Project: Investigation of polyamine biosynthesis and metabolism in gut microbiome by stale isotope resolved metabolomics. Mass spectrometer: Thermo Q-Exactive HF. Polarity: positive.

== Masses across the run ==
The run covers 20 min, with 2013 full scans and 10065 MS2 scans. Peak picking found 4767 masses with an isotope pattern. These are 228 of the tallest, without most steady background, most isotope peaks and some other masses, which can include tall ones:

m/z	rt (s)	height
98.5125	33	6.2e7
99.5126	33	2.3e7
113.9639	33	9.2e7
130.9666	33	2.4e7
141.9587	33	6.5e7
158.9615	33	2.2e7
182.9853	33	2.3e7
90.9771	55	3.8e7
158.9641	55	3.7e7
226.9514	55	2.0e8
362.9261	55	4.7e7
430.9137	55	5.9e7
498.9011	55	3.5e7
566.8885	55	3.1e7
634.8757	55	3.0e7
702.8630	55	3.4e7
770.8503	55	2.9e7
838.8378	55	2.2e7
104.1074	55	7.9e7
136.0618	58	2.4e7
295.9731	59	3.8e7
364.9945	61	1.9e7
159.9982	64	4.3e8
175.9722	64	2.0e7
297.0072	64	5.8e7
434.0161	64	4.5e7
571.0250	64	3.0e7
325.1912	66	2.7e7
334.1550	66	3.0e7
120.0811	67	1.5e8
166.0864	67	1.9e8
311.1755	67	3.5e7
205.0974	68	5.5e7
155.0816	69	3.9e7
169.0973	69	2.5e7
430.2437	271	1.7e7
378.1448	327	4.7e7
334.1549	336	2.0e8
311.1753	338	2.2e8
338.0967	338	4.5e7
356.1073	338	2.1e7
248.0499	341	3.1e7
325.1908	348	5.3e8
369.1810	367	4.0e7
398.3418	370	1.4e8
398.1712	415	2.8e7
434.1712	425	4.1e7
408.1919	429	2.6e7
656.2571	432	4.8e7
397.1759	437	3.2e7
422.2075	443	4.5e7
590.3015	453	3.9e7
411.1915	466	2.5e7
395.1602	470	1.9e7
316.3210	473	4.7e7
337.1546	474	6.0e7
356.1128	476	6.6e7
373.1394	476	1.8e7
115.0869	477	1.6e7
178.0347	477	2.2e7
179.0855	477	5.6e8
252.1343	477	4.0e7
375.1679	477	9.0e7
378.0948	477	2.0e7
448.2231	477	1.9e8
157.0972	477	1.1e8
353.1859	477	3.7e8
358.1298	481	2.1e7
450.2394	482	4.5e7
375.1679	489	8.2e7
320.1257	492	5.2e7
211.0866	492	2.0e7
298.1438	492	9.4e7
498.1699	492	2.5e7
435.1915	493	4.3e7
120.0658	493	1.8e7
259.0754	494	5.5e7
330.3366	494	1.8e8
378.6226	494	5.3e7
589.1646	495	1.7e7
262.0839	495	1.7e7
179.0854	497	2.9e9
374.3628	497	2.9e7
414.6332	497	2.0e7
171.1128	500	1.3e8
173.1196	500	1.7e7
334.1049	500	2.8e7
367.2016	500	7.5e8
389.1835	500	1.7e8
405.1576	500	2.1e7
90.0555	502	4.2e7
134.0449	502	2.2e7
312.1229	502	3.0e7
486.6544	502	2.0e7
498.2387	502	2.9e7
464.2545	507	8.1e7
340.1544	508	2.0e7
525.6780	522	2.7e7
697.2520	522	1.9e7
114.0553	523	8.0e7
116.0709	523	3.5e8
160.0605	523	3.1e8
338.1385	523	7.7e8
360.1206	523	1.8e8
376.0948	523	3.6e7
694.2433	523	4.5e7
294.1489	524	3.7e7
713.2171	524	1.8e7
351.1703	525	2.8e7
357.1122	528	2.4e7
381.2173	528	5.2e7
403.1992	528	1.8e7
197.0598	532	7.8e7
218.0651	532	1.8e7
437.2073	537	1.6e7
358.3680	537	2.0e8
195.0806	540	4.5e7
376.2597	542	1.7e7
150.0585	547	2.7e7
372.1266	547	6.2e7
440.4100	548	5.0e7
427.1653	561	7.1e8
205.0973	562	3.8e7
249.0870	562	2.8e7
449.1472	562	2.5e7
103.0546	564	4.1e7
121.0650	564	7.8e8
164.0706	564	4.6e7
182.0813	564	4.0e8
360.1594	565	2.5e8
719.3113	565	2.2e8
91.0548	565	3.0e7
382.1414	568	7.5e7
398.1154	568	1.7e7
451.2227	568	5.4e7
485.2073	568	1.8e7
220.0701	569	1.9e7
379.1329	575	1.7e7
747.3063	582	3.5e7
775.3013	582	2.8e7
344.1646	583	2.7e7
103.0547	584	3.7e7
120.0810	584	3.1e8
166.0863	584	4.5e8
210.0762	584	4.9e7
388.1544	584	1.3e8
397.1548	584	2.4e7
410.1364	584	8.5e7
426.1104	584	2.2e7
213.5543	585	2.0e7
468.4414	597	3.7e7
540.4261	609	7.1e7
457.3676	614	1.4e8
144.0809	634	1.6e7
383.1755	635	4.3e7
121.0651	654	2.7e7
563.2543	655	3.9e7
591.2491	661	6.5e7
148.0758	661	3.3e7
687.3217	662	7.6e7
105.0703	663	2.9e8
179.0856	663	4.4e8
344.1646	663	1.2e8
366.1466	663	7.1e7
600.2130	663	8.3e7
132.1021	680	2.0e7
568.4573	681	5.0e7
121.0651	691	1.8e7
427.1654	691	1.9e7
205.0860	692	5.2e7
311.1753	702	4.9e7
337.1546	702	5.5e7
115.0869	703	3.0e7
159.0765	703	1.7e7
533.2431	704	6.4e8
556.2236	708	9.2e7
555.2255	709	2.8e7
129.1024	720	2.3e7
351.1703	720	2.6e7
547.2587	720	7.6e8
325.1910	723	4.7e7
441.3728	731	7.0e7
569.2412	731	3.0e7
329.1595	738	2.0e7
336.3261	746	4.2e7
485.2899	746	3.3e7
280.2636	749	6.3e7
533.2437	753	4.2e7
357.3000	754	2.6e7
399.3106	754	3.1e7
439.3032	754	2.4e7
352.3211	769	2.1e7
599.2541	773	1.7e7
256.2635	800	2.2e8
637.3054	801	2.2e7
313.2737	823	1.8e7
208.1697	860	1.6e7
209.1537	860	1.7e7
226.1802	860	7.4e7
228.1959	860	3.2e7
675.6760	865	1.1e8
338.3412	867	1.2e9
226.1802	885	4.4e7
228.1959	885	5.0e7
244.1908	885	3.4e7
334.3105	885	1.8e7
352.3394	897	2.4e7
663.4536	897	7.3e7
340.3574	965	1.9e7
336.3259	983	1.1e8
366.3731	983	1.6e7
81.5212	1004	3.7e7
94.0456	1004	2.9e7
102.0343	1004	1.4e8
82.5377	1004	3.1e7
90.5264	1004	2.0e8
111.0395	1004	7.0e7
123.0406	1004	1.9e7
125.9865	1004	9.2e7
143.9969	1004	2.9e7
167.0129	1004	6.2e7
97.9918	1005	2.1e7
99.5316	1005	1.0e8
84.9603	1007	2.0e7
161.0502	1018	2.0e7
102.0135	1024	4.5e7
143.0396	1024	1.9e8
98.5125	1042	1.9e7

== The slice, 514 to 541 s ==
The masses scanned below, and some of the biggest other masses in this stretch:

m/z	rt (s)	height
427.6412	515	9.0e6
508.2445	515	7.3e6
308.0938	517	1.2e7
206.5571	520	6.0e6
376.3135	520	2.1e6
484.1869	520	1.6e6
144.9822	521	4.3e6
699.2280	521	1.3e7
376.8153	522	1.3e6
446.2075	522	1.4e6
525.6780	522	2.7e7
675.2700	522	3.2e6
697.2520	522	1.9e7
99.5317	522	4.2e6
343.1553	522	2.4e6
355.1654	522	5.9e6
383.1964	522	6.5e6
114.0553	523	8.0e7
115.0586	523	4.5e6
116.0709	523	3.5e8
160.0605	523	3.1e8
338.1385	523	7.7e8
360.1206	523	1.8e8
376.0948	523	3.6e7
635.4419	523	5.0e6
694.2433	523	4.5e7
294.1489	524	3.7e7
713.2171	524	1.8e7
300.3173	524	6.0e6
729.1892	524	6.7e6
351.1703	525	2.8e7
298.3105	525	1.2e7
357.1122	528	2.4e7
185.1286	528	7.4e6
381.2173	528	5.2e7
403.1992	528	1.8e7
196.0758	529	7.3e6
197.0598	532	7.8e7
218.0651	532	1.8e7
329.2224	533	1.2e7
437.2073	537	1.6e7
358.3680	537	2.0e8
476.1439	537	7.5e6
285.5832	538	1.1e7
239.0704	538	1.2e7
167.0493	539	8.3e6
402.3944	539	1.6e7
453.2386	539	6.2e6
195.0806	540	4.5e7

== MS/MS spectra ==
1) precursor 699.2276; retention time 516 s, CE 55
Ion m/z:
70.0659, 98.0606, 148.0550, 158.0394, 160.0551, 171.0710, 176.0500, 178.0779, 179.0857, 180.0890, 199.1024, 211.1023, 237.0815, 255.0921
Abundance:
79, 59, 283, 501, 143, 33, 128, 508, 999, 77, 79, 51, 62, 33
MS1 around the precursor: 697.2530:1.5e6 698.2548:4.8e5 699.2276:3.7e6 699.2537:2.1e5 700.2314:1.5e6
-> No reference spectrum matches. No confident formula. Small ions: 98.0606 C5H8NO+, 70.0659 C4H8N+.

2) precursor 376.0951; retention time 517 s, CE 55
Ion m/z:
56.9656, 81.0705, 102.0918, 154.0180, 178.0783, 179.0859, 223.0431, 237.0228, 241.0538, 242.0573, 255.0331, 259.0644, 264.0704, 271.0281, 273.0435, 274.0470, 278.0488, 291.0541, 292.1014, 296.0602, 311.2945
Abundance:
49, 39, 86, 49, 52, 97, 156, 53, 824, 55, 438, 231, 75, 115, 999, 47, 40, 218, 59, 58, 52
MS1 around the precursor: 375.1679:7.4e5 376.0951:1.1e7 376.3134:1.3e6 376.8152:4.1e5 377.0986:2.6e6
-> Ion formula C20H19KNO4+; adduct and structure open. This ion alone may not settle the call. Some main peaks are unassigned, so the spectrum may be mixed.

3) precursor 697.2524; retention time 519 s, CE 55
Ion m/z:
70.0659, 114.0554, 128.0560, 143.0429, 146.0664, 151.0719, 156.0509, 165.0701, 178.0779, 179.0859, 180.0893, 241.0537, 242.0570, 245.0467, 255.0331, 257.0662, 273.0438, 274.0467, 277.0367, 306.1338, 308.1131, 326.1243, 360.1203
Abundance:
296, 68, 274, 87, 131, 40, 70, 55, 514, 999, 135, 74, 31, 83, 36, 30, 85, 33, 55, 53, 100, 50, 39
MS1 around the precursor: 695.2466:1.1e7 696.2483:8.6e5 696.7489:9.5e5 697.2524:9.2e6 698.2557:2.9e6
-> Tentative composition C40H38N2NaO8+.
Assigned peaks: 326.1243 C15H20NO7+; 179.0859 C14H11+; 178.0779 C14H10+•; 165.0701 C13H9+; 156.0509 C3H10NO6+; 151.0719 C4H11N2O4+; 143.0429 C3H8N2NaO3+; 114.0554 C5H8NO2+; 70.0659 C4H8N+

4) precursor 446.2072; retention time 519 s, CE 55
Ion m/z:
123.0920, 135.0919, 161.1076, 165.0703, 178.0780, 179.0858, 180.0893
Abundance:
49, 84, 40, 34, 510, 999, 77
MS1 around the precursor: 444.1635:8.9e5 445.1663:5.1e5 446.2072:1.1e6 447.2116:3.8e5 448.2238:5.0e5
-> Tentative composition C26H28N3O4+.
Assigned peaks: 179.0858 C14H11+; 178.0780 C14H10+•; 161.1076 C10H13N2+; 135.0919 C8H11N2+; 123.0920 C7H11N2+

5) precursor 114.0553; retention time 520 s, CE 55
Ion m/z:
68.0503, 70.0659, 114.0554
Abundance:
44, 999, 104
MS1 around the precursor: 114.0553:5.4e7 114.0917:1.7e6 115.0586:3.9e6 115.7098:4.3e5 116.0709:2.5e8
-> Likely formula C5H7NO2 ([M+H]+, ion C5H8NO2+).
Assigned peaks: 114.0554 C5H8NO2+ precursor; 70.0659 C4H8N+; 68.0503 C4H6N+
Chance of each structure for C5H7NO2 [M+H]+: 3,4-Dihydro-2H-pyrrole-5-carboxylic acid, O=C(O)C1=NCCC1 0.13; 6-oxa-1-azabicyclo[3.2.0]heptan-7-one, O=C1OC2CCCN12 0.05; other 0.82

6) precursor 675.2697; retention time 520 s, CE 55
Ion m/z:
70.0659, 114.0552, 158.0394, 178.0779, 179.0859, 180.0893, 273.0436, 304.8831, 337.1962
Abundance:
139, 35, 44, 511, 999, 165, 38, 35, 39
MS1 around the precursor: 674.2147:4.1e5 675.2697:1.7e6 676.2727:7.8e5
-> Tentative composition C40H39N2O8+. This ion alone may not settle the call.
Assigned peaks: 179.0859 C14H11+; 178.0779 C14H10+•; 70.0659 C4H8N+

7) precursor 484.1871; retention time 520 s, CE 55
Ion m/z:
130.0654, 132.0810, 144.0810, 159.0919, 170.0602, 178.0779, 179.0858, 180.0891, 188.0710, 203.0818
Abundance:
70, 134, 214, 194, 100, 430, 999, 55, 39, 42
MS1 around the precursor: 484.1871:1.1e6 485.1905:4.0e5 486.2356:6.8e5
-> Tentative composition C28H26N3O5+.
Assigned peaks: 203.0818 C11H11N2O2+; 179.0858 C14H11+; 178.0779 C14H10+•; 170.0602 C11H8NO+; 159.0919 C10H11N2+; 144.0810 C10H10N+; 132.0810 C9H10N+; 130.0654 C9H8N+

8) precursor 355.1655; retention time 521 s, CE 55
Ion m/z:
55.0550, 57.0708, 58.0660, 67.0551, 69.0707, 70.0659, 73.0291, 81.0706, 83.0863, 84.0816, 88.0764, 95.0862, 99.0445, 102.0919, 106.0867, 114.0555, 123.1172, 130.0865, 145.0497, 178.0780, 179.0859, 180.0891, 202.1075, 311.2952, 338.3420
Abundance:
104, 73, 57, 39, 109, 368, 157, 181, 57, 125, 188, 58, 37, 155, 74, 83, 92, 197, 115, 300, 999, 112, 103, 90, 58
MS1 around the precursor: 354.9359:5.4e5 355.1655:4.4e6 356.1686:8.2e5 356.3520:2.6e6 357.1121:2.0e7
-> Comes out with scan 2, and together they fit one molecule, C20H19NO4, as [M+K]+ there and [M+NH4]+ here. So this ion is probably C20H23N2O4+.
Assigned peaks: 202.1075 C9H16NO4+; 179.0859 C14H11+; 178.0780 C14H10+•; 145.0497 C6H9O4+; 130.0865 C6H12NO2+; 123.1172 C9H15+; 114.0555 C5H8NO2+; 106.0867 C4H12NO2+; 102.0919 C5H12NO+; 95.0862 C7H11+; 88.0764 C4H10NO+; 84.0816 C5H10N+; 83.0863 C6H11+; 81.0706 C6H9+; 73.0291 C3H5O2+; 70.0659 C4H8N+; 69.0707 C5H9+; 58.0660 C3H8N+; 57.0708 C4H9+; 55.0550 C4H7+
Chance of each structure for C20H19NO4 [M+NH4]+: Fmoc-Pro-OH, O=C(O)C1CCCN1C(=O)OCC1c2ccccc2-c2ccccc21 0.12; other 0.88

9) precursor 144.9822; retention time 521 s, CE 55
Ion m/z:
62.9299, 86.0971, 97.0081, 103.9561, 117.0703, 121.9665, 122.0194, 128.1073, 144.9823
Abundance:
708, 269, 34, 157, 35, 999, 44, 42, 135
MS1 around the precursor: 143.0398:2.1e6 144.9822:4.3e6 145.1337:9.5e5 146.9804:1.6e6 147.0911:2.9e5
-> Likely inorganic or metal-containing ion.

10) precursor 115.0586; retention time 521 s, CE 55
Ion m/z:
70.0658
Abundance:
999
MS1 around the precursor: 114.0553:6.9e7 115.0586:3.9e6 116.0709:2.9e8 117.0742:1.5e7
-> Likely formula C5H7NO2 ([M+H]+, ion C5H8NO2+). The selected precursor is its M+1 isotope peak.

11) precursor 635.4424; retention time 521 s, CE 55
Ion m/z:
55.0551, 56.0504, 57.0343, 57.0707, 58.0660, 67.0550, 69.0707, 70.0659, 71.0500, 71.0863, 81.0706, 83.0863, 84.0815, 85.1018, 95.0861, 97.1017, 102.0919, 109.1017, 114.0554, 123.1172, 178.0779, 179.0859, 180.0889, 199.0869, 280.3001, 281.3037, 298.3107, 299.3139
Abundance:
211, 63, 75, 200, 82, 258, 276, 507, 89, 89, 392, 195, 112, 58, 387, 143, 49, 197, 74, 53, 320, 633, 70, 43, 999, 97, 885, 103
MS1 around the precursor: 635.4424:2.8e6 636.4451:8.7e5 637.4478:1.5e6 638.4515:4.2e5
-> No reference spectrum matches. No confident formula. Small ions: 123.1172 C9H15+, 114.0554 C5H8NO2+, 109.1017 C8H13+, 97.1017 C7H13+, 95.0861 C7H11+, 85.1018 C6H13+, 84.0815 C5H10N+, 83.0863 C6H11+, 81.0706 C6H9+, 71.0863 C5H11+, 70.0659 C4H8N+.

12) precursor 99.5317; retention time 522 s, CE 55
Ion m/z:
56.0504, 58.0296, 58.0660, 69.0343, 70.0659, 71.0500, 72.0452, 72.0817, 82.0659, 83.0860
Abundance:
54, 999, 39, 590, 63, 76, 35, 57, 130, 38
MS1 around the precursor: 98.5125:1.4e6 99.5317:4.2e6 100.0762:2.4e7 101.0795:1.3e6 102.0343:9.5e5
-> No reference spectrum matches. No confident formula. The spectrum may be mixed.

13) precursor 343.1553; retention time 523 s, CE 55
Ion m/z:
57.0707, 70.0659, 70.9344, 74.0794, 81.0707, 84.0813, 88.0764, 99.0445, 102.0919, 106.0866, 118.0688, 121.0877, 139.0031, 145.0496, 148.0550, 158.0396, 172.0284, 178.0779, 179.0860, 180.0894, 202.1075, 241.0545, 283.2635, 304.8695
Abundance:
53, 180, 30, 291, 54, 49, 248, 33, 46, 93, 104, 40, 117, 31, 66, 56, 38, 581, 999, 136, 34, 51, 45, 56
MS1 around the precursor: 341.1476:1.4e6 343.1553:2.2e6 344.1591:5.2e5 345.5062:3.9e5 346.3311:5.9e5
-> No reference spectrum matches. Candidate ion formulas, none certain: C21H19N4O+, score 0.14. Small ions: 106.0866 C4H12NO2+, 88.0764 C4H10NO+.

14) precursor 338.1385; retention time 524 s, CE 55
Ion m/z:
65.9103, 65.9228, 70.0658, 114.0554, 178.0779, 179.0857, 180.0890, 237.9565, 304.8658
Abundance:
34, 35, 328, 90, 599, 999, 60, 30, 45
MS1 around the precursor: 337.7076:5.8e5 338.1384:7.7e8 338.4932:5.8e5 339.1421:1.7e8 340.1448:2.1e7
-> Elutes with scan 2, and the two masses fit one molecule, C20H19NO4, as [M+K]+ there and [M+H]+ here. The ion is then C20H20NO4+.
Assigned peaks: 179.0857 C14H11+; 178.0779 C14H10+•; 114.0554 C5H8NO2+; 70.0658 C4H8N+

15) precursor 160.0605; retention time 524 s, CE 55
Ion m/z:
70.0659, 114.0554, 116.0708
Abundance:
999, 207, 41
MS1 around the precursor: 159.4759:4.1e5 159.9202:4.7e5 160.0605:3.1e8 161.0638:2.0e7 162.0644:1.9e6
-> Likely formula C6H9NO4 ([M+H]+, ion C6H10NO4+). Class: Carboxylic acids and derivatives.
Assigned peaks: 116.0708 C5H10NO2+; 114.0554 C5H8NO2+; 70.0659 C4H8N+
Chance of each structure for C6H9NO4 [M+H]+: pyrrolidine-1,2-dicarboxylic acid, O=C(O)C1CCCN1C(=O)O 0.43; O=COC(=O)OC1CCCN1 (in silico) 0.03; other 0.54

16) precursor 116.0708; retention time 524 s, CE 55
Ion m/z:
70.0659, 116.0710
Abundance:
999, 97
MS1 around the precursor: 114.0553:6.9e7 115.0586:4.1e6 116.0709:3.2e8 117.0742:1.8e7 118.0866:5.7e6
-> C5H9NO2, seen as [M+H]+; assigned to Proline, O=C(O)C1CCCN1.
Assigned peaks: 116.0710 C5H10NO2+ precursor; 70.0659 C4H8N+ pyrrolinium (proline/pyrrolidine immonium)
Chance of each structure for C5H9NO2 [M+H]+: Proline, O=C(O)C1CCCN1 0.92; other 0.08

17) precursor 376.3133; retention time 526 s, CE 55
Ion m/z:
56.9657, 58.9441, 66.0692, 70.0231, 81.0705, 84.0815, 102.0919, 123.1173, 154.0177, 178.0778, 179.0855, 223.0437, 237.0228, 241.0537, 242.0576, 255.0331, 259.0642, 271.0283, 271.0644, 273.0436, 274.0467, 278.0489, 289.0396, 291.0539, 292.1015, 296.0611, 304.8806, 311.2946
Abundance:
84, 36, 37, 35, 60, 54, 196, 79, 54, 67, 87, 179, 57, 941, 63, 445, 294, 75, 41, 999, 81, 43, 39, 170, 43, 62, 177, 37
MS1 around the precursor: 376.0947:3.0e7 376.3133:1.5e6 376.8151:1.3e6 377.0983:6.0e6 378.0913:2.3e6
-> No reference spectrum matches. No confident formula. Small ions: 123.1173 C9H15+, 102.0919 C5H12NO+, 84.0815 C5H10N+, 81.0705 C6H9+. The spectrum may be mixed.

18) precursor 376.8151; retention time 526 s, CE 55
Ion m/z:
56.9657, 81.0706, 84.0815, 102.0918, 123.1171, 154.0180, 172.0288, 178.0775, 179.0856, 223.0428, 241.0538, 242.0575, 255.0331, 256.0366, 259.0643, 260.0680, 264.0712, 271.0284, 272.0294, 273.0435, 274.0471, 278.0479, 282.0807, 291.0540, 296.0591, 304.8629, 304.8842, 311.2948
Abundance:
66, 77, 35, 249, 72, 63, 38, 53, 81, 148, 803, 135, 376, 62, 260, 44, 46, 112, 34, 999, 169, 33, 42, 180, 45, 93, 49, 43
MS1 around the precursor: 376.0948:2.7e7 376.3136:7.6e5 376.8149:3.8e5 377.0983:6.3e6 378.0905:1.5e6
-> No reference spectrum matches. No confident formula. Small ions: 123.1171 C9H15+, 102.0918 C5H12NO+, 81.0706 C6H9+. The spectrum may be mixed.

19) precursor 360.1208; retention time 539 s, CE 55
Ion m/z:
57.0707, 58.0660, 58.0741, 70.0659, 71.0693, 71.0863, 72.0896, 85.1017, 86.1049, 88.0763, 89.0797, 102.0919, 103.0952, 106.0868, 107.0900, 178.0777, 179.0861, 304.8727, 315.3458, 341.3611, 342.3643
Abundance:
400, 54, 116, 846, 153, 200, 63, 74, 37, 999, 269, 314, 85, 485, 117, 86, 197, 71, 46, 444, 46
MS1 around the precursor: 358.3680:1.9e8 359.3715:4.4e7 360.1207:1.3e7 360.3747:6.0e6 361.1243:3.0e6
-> This mass peaks at the same time as that of scan 2, and the two masses fit one molecule, C20H19NO4, as [M+K]+ there and [M+Na]+ here. So this ion is probably C20H19NNaO4+.
Assigned peaks: 179.0861 C14H11+; 106.0868 C4H12NO2+; 102.0919 C5H12NO+; 88.0763 C4H10NO+; 85.1017 C6H13+; 71.0863 C5H11+; 70.0659 C4H8N+; 58.0660 C3H8N+; 57.0707 C4H9+

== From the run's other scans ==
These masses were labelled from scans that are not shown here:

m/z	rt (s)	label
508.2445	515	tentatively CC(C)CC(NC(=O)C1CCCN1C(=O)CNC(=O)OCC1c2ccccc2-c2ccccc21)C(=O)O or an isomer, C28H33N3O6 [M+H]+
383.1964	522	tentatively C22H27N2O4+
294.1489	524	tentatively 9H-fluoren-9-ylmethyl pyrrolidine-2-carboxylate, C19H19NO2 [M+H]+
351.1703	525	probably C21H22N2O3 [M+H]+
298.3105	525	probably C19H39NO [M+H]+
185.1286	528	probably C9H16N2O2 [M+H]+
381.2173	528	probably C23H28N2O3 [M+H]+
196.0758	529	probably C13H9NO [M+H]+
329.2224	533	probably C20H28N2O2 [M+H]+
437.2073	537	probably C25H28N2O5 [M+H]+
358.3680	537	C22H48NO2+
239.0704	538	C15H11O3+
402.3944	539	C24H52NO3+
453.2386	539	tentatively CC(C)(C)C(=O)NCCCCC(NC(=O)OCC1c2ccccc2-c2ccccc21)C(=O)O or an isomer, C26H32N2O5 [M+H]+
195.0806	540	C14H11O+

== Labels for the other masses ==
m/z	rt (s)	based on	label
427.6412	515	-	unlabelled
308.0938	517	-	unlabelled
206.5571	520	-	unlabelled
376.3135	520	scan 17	unlabelled
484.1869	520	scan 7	tentatively C28H26N3O5+
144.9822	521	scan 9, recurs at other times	probably an inorganic or metal-containing ion (perhaps background, or a peak's tail)
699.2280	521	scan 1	unlabelled
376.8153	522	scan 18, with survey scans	probably an isotope peak of 376.3135
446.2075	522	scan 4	tentatively C26H28N3O4+
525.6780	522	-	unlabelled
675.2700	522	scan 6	tentatively C40H39N2O8+
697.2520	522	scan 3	tentatively C40H38N2NaO8+
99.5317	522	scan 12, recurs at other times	unlabelled (perhaps background, or a peak's tail)
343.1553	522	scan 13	unlabelled
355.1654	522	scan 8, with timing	probably [M+NH4]+ of the molecule that gives 360.1206 (C20H19NO4)
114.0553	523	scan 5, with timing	C5H8NO2+, probably an in-source fragment of the molecule that gives 160.0605 (C6H9NO4)
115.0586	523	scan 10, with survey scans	probably an isotope peak of 114.0553
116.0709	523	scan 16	Proline, C5H9NO2 [M+H]+
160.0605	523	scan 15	probably C6H9NO4 [M+H]+
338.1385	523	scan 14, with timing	probably [M+H]+ of the molecule that gives 360.1206 (C20H19NO4)
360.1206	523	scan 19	probably C20H19NO4 [M+Na]+
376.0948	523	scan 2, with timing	probably [M+K]+ of the molecule that gives 360.1206 (C20H19NO4)
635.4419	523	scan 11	unlabelled
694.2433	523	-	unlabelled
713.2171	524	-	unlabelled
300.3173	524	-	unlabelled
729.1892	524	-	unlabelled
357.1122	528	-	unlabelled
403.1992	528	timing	probably [M+Na]+ of the molecule that gives 381.2173 (C23H28N2O3)
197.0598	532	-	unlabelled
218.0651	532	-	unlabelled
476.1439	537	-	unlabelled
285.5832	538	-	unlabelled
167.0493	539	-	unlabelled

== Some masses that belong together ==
- At 523 s, 2 masses probably come from one molecule, C6H9NO4: 160.0605 [M+H]+ and 114.0553 fragment.
- At 523 s, 4 masses probably come from one molecule, C20H19NO4: 360.1206 [M+Na]+, 338.1385 [M+H]+, 355.1654 [M+NH4]+ and 376.0948 [M+K]+.
- At 528 s, 2 masses probably come from one molecule, C23H28N2O3: 381.2173 [M+H]+ and 403.1992 [M+Na]+.